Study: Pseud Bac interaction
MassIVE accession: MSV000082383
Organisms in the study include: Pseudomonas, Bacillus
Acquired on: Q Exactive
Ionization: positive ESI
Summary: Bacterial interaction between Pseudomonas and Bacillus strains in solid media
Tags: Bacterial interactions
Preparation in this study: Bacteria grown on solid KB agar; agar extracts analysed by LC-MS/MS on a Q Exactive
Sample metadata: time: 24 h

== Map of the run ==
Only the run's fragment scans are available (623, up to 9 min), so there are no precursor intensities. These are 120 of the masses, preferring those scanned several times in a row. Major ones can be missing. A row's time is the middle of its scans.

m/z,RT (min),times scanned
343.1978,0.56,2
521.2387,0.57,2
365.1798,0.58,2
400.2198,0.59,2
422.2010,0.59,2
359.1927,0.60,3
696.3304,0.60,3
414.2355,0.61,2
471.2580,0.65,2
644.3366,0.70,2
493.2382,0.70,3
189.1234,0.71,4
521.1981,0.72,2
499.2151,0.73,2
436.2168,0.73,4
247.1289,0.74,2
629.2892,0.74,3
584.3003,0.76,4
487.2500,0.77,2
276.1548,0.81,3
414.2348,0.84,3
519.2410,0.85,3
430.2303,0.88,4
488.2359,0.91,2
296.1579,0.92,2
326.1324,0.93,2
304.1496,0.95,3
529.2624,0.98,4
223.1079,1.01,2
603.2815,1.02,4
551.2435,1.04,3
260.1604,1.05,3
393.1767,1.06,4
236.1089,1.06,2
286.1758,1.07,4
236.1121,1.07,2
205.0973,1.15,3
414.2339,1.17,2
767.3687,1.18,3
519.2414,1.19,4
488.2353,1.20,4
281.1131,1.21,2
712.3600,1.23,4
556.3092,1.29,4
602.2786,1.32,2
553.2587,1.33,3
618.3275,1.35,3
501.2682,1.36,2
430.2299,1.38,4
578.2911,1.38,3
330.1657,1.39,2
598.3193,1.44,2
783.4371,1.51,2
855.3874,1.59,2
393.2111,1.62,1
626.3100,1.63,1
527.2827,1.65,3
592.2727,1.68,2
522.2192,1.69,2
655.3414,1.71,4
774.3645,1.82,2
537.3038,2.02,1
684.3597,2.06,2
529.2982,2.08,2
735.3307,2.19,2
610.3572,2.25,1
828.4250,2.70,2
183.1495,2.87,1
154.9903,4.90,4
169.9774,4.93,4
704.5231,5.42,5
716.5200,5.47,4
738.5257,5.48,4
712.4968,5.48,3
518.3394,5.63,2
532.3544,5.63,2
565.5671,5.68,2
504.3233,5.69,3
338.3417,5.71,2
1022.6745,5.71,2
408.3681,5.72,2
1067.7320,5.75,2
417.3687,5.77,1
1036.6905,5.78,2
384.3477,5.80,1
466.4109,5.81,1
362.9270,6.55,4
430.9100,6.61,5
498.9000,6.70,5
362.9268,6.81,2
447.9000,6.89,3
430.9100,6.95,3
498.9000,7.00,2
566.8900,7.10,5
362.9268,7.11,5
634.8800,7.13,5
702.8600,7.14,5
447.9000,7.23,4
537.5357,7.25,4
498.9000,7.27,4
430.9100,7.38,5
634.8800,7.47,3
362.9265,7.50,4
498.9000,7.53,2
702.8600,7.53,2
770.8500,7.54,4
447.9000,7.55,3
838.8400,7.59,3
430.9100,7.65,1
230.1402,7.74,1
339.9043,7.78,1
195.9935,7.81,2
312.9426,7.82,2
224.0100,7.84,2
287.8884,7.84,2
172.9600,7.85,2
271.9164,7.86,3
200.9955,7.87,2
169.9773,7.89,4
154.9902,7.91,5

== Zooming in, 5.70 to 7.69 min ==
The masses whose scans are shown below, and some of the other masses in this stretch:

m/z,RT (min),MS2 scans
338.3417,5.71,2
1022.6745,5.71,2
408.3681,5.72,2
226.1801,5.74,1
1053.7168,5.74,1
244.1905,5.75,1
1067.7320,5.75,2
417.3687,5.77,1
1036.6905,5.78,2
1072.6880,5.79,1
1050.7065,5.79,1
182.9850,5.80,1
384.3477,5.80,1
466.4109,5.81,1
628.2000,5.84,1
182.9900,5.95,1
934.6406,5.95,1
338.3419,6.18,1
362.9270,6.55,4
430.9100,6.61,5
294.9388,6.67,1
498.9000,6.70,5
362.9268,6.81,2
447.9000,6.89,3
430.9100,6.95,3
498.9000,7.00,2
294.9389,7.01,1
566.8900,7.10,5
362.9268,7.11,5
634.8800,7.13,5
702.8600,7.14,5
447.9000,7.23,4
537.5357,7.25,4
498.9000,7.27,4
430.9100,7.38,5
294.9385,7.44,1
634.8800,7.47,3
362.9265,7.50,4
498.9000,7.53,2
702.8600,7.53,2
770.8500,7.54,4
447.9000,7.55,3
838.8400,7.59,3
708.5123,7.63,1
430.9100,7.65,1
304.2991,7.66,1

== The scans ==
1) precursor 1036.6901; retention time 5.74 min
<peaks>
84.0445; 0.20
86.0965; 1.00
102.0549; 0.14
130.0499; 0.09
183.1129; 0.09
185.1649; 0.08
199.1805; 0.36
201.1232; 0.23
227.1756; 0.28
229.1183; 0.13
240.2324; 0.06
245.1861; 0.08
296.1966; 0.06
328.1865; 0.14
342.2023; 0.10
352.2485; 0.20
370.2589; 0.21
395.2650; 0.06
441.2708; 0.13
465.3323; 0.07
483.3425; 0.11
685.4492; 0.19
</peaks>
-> C53H94N7O13+; most likely C53H93N7O13 as [M+H]+. No structure assigned. Confidence 1.00. Class: Peptidomimetics.
Peaks:
84.0445 C4H6NO+
86.0965 C5H12N+
102.0549 C4H8NO2+
130.0499 C5H8NO3+
183.1129 C9H15N2O2+
185.1649 C10H21N2O+
199.1805 C11H23N2O+
201.1232 C9H17N2O3+
227.1756 C12H23N2O2+
229.1183 C10H17N2O4+
240.2324 C15H30NO+
245.1861 C12H25N2O3+
296.1966 C15H26N3O3+
328.1865 C15H26N3O5+
342.2023 C16H28N3O5+

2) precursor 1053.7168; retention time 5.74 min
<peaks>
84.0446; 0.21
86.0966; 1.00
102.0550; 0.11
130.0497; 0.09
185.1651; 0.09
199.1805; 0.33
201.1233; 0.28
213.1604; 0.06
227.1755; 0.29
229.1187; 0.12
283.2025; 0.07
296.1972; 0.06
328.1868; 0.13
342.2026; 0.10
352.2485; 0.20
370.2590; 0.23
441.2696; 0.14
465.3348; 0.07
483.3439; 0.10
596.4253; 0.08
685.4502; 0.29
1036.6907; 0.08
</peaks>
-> Comes out with scan 1, and the two masses fit one molecule, C53H93N7O13, as [M+H]+ there and [M+NH4]+ here. Tentatively CCCCCCCCCCCCC1CC(=O)NC(CCC(=O)O)C(=O)NC(CC(C)C)C(=O)NC(CC(C)C)C(=O)NC(C(C)C)C(=O)NC(CC(=O)O)C(=O)NC(CC(C)C)C(=O)NC(CC(C)C)C(=O)O1 or a related isomer (C53H93N7O13, [M+NH4]+). Confidence 0.52.
Peaks:
84.0446 C4H6NO+
86.0966 C5H12N+
102.0550 C4H8NO2+
130.0497 C5H8NO3+
185.1651 C10H21N2O+
199.1805 C11H23N2O+
201.1233 C9H17N2O3+
213.1604 C11H21N2O2+
227.1755 C12H23N2O2+
229.1187 C10H17N2O4+
283.2025 C15H27N2O3+
296.1972 C15H26N3O3+
328.1868 C15H26N3O5+
1036.6907 C53H94N7O13+
Candidates for C53H93N7O13 [M+NH4]+, with the chance of each:
0.06 CCCCCCCCCCCCC1CC(=O)NC(CCC(=O)O)C(=O)NC(CC(C)C)C(=O)NC(CC(C)C)C(=O)NC(C(C)C)C(=O)NC(CC(=O)O)C(=O)NC(CC(C)C)C(=O)NC(CC(C)C)C(=O)O1
0.06 Surfactin C, CC(C)CCCCCCCCCC1CC(O)=NC(CCC(=O)O)C(O)=NC(CC(C)C)C(O)=NC(CC(C)C)C(O)=NC(C(C)C)C(O)=NC(CC(=O)O)C(O)=NC(CC(C)C)C(O)=NC(CC(C)C)C(=O)O1
0.88 not listed

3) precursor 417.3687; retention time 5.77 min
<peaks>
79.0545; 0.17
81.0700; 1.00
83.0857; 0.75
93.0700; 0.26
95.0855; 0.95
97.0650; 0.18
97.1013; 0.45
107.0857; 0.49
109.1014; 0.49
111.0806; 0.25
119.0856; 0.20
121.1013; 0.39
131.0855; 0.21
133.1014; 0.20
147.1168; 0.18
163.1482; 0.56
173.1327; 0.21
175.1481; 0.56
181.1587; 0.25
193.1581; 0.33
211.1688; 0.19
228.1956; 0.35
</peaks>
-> Ranked ion formulas (unconfirmed): C23H49N2O4+ 0.70. Under C23H49N2O4+: fragments: 228.1956 C13H26NO2+, 211.1688 C13H23O2+, 193.1581 C13H21O+, 181.1587 C12H21O+, 175.1481 C13H19+, 173.1327 C13H17+, 163.1482 C12H19+, 147.1168 C11H15+, 133.1014 C10H13+, 131.0855 C10H11+, 121.1013 C9H13+, 119.0856 C9H11+, 111.0806 C7H11O+, 109.1014 C8H13+, 107.0857 C8H11+, 97.1013 C7H13+, 97.0650 C6H9O+, 95.0855 C7H11+, 93.0700 C7H9+, 83.0857 C6H11+, 81.0700 C6H9+, 79.0545 C6H7+. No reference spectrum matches.

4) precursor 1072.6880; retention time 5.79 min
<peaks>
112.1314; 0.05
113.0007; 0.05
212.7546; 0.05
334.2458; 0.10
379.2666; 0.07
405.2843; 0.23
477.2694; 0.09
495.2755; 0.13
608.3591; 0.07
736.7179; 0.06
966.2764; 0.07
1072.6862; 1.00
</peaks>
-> C54H95N7NaO13+; most likely C54H95N7O13 as [M+Na]+. No structure assigned. Confidence 0.93. Class: Peptidomimetics.
Peaks:
379.2666 C15H35N6O5+
1072.6862 precursor
Candidates for C54H95N7O13 [M+Na]+, with the chance of each:
0.07 CCC(C)CCCCCCCCC1CC(=O)NC(CCC(=O)O)C(=O)NC(CC(C)C)C(=O)NC(CC(C)C)C(=O)NC(CC(C)C)C(=O)NC(CC(=O)O)C(=O)NC(CC(C)C)C(=O)NC(C(C)CC)C(=O)O1 (in silico)
0.03 [Ile4,7]Surfactin, CCCCCCCCCCCCC1CC(=O)NC(CCC(=O)O)C(=O)NC(CC(C)C)C(=O)NC(CC(C)C)C(=O)NC(C(C)CC)C(=O)NC(CC(=O)O)C(=O)NC(CC(C)C)C(=O)NC(C(C)CC)C(=O)O1
0.90 not listed

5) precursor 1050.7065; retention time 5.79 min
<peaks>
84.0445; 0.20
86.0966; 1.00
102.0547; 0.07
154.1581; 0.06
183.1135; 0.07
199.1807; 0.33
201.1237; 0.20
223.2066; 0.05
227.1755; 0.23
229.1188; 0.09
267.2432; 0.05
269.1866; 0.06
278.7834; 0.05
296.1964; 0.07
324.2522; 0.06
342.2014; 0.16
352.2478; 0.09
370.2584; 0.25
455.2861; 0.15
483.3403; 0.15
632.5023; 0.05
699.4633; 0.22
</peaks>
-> Appears at about the same time as scan 4, and the two masses fit one molecule, C54H95N7O13, as [M+Na]+ there and [M+H]+ here. So this ion is probably C54H96N7O13+.
Peaks:
84.0445 C4H6NO+
86.0966 C5H12N+
102.0547 C4H8NO2+
183.1135 C9H15N2O2+
199.1807 C11H23N2O+
201.1237 C9H17N2O3+
223.2066 C15H27O+
227.1755 C12H23N2O2+
267.2432 C16H31N2O+
269.1866 C14H25N2O3+
296.1964 C15H26N3O3+
352.2478 C20H34NO4+
370.2584 C20H36NO5+
Candidates for C54H95N7O13 [M+H]+, with the chance of each:
0.19 CC(C)CCCCCCCCCC1CC(=O)NC(CCC(=O)O)C(=O)NC(CC(C)C)C(=O)NC(CC(C)C)C(=O)NC(CC(C)C)C(=O)NC(CC(=O)O)C(=O)NC(CC(C)C)C(=O)NC(CC(C)C)C(=O)O1 (in silico)
0.03 [Ile4,7]Surfactin, CCCCCCCCCCCCC1CC(=O)NC(CCC(=O)O)C(=O)NC(CC(C)C)C(=O)NC(CC(C)C)C(=O)NC(C(C)CC)C(=O)NC(CC(=O)O)C(=O)NC(CC(C)C)C(=O)NC(C(C)CC)C(=O)O1
0.78 not listed

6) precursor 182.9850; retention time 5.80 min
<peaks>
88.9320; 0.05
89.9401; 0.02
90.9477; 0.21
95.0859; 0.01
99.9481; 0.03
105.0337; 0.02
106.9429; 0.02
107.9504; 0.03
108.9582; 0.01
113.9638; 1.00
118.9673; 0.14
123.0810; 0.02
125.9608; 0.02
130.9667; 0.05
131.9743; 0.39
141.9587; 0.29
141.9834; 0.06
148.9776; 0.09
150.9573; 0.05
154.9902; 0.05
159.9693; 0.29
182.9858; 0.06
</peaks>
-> Reads as inorganic or metal-containing ion. Confidence 0.80.

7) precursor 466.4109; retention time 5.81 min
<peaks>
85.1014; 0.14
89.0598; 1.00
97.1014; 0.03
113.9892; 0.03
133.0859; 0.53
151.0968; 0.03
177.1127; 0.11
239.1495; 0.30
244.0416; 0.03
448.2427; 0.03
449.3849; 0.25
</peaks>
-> Tentatively CCCCCCCCCCCCCCCOCCOCCOCCOCCOCCO or a related isomer (C25H52O6, [M+NH4]+). Confidence 0.53. Class: Organooxygen compounds.
Peaks:
85.1014 C6H13+
239.1495 C10H23O6+
449.3849 C25H53O6+

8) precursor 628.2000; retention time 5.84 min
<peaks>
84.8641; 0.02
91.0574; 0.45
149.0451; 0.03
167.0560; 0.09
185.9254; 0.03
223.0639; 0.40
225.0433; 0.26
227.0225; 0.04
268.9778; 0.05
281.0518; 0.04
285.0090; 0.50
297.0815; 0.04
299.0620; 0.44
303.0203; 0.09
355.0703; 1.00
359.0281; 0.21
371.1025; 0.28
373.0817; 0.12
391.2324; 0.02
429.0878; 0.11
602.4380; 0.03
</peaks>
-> Reads as siloxane background ion. Confidence 0.95.

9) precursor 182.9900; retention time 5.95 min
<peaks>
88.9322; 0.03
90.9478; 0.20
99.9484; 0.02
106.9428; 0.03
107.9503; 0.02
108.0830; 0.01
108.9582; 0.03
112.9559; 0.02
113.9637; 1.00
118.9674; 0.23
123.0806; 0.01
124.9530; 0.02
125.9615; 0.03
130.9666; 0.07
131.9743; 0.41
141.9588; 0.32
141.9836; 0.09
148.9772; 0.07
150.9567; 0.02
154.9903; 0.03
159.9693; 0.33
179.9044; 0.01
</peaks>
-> Reads as inorganic or metal-containing ion. Confidence 0.80.

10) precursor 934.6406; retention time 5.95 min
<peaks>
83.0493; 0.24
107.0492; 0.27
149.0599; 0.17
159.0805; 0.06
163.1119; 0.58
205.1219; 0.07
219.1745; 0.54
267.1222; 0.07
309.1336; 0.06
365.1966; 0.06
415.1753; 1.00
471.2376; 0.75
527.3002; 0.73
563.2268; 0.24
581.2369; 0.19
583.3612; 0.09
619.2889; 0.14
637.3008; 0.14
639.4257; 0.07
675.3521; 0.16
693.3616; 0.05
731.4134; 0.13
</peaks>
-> Likely CC(C)(C)c1cc(CCC(=O)OCC(CO)(COC(=O)CCc2cc(C(C)(C)C)c(O)c(C(C)(C)C)c2)COC(=O)CCc2cc(C(C)(C)C)c(O)c(C(C)(C)C)c2)cc(C(C)(C)C)c1O (C56H84O10, [M+NH4]+). Confidence 0.75.
Peaks:
83.0493 C5H7O+
107.0492 C7H7O+ hydroxybenzyl
149.0599 C9H9O2+
159.0805 C11H11O+
163.1119 C11H15O+
205.1219 C13H17O2+
219.1745 C15H23O+ from *Cc1cc(C(C)(C)C)c(O)c(C(C)(C)C)c1
267.1222 C14H19O5+
309.1336 C16H21O6+
365.1966 C20H29O6+
415.1753 C23H27O7+
471.2376 C27H35O7+
527.3002 C31H43O7+
581.2369 C32H37O10+
583.3612 C35H51O7+
637.3008 C36H45O10+
639.4257 C39H59O7+
693.3616 C40H53O10+
Candidates for C56H84O10 [M+NH4]+, with the chance of each:
0.75 CC(C)(C)c1cc(CCC(=O)OCC(CO)(COC(=O)CCc2cc(C(C)(C)C)c(O)c(C(C)(C)C)c2)COC(=O)CCc2cc(C(C)(C)C)c(O)c(C(C)(C)C)c2)cc(C(C)(C)C)c1O
0.25 not listed

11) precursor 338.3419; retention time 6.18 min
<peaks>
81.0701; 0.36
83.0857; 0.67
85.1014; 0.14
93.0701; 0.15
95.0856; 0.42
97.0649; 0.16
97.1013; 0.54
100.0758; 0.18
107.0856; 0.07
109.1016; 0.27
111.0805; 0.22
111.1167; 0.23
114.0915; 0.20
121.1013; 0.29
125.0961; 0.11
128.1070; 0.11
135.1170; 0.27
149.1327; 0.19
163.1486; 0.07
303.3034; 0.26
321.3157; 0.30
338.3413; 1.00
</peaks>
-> C22H44NO+; most likely C22H43NO as [M+H]+. No structure assigned. Confidence 0.97. Class: Fatty Acyls.
Peaks:
81.0701 C6H9+
83.0857 C6H11+
85.1014 C6H13+
93.0701 C7H9+
95.0856 C7H11+
97.0649 C6H9O+
97.1013 C7H13+
100.0758 C5H10NO+
107.0856 C8H11+
109.1016 C8H13+
111.0805 C7H11O+
111.1167 C8H15+
114.0915 C6H12NO+
121.1013 C9H13+
125.0961 C8H13O+
128.1070 C7H14NO+
135.1170 C10H15+
149.1327 C11H17+
163.1486 C12H19+
321.3157 C22H41O+
338.3413 precursor

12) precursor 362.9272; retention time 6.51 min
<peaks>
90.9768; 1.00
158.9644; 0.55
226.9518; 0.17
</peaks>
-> Reads as salt cluster ion. Confidence 0.94.

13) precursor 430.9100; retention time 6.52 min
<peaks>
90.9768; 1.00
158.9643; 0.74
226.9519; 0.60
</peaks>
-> Reads as salt cluster ion. Confidence 0.80.

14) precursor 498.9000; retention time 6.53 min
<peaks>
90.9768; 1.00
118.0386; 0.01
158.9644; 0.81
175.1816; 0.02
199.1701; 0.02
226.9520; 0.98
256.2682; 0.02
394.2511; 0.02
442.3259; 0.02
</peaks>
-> Reads as salt cluster ion. Confidence 0.96.

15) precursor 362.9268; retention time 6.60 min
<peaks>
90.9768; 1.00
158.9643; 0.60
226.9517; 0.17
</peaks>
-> Reads as salt cluster ion. Confidence 0.94.

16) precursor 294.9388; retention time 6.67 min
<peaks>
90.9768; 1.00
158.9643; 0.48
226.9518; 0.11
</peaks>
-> Reads as salt cluster ion. Confidence 0.80.

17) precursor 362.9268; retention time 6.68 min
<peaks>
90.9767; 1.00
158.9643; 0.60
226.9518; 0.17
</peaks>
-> Reads as salt cluster ion. Confidence 0.94.

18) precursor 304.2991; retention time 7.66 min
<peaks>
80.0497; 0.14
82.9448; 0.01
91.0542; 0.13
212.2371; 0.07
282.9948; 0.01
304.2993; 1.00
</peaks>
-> The ion is C21H38N+. Confidence 0.92. Class: Benzene and substituted derivatives.
Peaks:
80.0497 C5H6N+
91.0542 C7H7+
212.2371 C14H30N+
304.2993 precursor

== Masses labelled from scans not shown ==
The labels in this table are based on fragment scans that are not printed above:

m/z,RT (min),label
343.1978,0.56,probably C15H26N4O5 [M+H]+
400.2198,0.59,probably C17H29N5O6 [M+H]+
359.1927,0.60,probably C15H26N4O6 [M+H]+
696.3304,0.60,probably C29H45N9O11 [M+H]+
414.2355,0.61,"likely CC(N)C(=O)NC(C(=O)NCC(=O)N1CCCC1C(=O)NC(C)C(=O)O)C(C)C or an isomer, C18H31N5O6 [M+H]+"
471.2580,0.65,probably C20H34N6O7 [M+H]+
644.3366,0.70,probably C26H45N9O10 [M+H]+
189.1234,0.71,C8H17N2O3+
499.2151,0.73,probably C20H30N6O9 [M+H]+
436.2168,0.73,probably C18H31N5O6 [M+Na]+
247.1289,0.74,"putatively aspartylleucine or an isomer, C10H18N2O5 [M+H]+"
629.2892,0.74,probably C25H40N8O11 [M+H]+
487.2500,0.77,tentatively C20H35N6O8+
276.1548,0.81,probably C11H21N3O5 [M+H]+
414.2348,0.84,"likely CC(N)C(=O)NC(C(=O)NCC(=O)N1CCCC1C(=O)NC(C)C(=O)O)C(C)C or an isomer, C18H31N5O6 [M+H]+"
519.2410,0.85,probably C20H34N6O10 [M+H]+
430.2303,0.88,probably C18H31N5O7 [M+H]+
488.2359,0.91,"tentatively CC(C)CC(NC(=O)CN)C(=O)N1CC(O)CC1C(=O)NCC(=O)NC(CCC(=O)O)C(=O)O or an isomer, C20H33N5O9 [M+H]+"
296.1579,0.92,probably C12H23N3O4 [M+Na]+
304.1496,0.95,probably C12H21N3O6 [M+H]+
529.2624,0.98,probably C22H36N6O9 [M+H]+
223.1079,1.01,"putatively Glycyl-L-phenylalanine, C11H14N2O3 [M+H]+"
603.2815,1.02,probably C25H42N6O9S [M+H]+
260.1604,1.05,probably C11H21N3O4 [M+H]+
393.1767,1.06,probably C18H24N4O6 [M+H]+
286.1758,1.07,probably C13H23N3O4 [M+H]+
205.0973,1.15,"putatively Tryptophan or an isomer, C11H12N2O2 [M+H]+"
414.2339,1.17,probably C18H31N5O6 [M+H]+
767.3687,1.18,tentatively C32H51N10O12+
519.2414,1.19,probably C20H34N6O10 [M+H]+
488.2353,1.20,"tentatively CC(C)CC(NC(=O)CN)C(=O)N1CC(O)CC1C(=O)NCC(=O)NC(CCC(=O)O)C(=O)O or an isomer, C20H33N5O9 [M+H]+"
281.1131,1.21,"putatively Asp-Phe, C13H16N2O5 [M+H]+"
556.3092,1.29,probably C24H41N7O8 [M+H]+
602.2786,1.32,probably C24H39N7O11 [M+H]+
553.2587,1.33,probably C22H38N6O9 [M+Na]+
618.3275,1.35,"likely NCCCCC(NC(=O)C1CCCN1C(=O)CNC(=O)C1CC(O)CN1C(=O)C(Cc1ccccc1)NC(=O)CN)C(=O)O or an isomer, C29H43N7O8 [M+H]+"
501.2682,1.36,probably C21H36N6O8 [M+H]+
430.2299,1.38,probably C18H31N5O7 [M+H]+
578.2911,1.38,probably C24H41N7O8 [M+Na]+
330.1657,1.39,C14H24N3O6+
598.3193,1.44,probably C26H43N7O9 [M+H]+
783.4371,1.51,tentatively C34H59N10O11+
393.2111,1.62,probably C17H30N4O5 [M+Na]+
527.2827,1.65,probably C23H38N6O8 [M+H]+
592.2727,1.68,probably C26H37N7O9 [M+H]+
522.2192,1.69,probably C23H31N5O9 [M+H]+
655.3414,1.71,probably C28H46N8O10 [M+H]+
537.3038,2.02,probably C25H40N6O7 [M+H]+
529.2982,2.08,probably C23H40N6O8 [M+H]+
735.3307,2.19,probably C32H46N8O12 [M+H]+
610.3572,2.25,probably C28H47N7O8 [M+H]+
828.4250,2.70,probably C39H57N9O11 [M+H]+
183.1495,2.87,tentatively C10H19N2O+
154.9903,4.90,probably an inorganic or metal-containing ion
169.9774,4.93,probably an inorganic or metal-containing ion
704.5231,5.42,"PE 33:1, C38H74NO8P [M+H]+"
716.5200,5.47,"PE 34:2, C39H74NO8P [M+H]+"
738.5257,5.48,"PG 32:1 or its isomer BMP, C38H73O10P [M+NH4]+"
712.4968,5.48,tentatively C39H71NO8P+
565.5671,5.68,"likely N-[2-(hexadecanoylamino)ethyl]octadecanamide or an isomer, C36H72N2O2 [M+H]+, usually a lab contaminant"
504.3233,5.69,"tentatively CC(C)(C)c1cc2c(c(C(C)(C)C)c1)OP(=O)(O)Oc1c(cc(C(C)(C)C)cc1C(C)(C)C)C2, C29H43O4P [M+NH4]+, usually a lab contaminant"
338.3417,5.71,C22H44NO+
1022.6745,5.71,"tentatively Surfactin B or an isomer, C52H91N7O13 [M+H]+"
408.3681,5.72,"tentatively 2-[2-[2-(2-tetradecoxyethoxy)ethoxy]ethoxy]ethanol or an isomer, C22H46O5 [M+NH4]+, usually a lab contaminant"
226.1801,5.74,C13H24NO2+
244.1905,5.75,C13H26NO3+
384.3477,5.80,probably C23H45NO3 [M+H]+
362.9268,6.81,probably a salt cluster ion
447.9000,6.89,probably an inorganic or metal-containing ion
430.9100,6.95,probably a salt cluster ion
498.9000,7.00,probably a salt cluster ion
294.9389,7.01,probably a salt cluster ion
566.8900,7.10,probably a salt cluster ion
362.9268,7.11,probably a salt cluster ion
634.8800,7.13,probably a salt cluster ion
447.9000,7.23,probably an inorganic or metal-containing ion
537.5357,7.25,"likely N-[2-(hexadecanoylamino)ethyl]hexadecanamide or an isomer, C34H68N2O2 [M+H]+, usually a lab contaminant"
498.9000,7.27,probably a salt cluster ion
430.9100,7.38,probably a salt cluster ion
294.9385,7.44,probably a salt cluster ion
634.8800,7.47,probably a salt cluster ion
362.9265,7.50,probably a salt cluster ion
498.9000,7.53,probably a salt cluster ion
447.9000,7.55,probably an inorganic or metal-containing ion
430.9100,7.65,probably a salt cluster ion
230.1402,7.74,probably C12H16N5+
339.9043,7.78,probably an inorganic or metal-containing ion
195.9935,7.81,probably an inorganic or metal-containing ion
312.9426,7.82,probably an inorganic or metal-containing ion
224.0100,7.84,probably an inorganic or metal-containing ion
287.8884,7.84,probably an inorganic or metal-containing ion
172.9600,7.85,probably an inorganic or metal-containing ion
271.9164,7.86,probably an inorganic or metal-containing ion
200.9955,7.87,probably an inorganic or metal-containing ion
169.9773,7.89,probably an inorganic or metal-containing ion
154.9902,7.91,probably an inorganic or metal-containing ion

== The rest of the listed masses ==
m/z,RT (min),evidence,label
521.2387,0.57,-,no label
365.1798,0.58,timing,probably [M+Na]+ of the molecule that gives 343.1978 (C15H26N4O5)
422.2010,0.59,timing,probably [M+Na]+ of the molecule that gives 400.2198 (C17H29N5O6)
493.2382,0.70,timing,probably [M+Na]+ of the molecule that gives 471.2580 (C20H34N6O7)
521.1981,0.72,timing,probably [M+Na]+ of the molecule that gives 499.2151 (C20H30N6O9)
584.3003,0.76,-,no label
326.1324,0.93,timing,probably [M+Na]+ of the molecule that gives 304.1496 (C12H21N3O6)
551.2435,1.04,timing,probably [M+Na]+ of the molecule that gives 529.2624 (C22H36N6O9)
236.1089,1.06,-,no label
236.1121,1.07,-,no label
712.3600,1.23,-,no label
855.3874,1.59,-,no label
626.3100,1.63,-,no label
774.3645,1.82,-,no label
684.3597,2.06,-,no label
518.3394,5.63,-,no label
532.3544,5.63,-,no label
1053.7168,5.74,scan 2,"tentatively CCCCCCCCCCCCC1CC(=O)NC(CCC(=O)O)C(=O)NC(CC(C)C)C(=O)NC(CC(C)C)C(=O)NC(C(C)C)C(=O)NC(CC(=O)O)C(=O)NC(CC(C)C)C(=O)NC(CC(C)C)C(=O)O1 or an isomer, C53H93N7O13 [M+NH4]+"
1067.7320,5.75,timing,probably [M+NH4]+ of the molecule that gives 1050.7065 (C54H95N7O13)
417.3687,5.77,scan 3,no label
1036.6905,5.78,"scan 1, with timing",probably [M+H]+ of the molecule that gives 1053.7168 (C53H93N7O13)
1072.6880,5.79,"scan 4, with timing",probably [M+Na]+ of the molecule that gives 1050.7065 (C54H95N7O13)
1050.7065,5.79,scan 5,probably C54H95N7O13 [M+H]+
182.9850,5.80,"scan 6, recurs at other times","probably an inorganic or metal-containing ion (perhaps background, or a peak's tail)"
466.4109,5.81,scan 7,"tentatively CCCCCCCCCCCCCCCOCCOCCOCCOCCOCCO or an isomer, C25H52O6 [M+NH4]+, usually a lab contaminant"
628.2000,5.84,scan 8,probably a siloxane background ion
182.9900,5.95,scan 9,probably an inorganic or metal-containing ion
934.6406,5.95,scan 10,"likely CC(C)(C)c1cc(CCC(=O)OCC(CO)(COC(=O)CCc2cc(C(C)(C)C)c(O)c(C(C)(C)C)c2)COC(=O)CCc2cc(C(C)(C)C)c(O)c(C(C)(C)C)c2)cc(C(C)(C)C)c1O, C56H84O10 [M+NH4]+, usually a lab contaminant"
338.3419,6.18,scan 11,probably C22H43NO [M+H]+
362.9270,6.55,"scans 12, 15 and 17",probably a salt cluster ion
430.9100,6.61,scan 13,probably a salt cluster ion
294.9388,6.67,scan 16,probably a salt cluster ion
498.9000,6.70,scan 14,probably a salt cluster ion
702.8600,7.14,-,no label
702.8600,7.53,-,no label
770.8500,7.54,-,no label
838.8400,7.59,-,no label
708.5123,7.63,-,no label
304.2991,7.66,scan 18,C21H38N+

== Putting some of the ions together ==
- At 0.56 min, 2 masses probably come from one molecule, C15H26N4O5: 343.1978 [M+H]+ and 365.1798 [M+Na]+.
- At 0.59 min, 2 masses probably come from one molecule, C17H29N5O6: 400.2198 [M+H]+ and 422.2010 [M+Na]+.
- At 0.65 min, 2 masses probably come from one molecule, C20H34N6O7: 471.2580 [M+H]+ and 493.2382 [M+Na]+.
- At 0.73 min, 2 masses probably come from one molecule, C20H30N6O9: 499.2151 [M+H]+ and 521.1981 [M+Na]+.
- At 0.95 min, 2 masses probably come from one molecule, C12H21N3O6: 304.1496 [M+H]+ and 326.1324 [M+Na]+.
- At 0.98 min, 2 masses probably come from one molecule, C22H36N6O9: 529.2624 [M+H]+ and 551.2435 [M+Na]+.
- At 5.74 min, 2 masses probably come from one molecule, tentatively CCCCCCCCCCCCC1CC(=O)NC(CCC(=O)O)C(=O)NC(CC(C)C)C(=O)NC(CC(C)C)C(=O)NC(C(C)C)C(=O)NC(CC(=O)O)C(=O)NC(CC(C)C)C(=O)NC(CC(C)C)C(=O)O1 or an isomer (C53H93N7O13): 1053.7168 [M+NH4]+ and 1036.6905 [M+H]+.
- At 5.79 min, 3 masses probably come from one molecule, C54H95N7O13: 1050.7065 [M+H]+, 1072.6880 [M+Na]+ and 1067.7320 [M+NH4]+.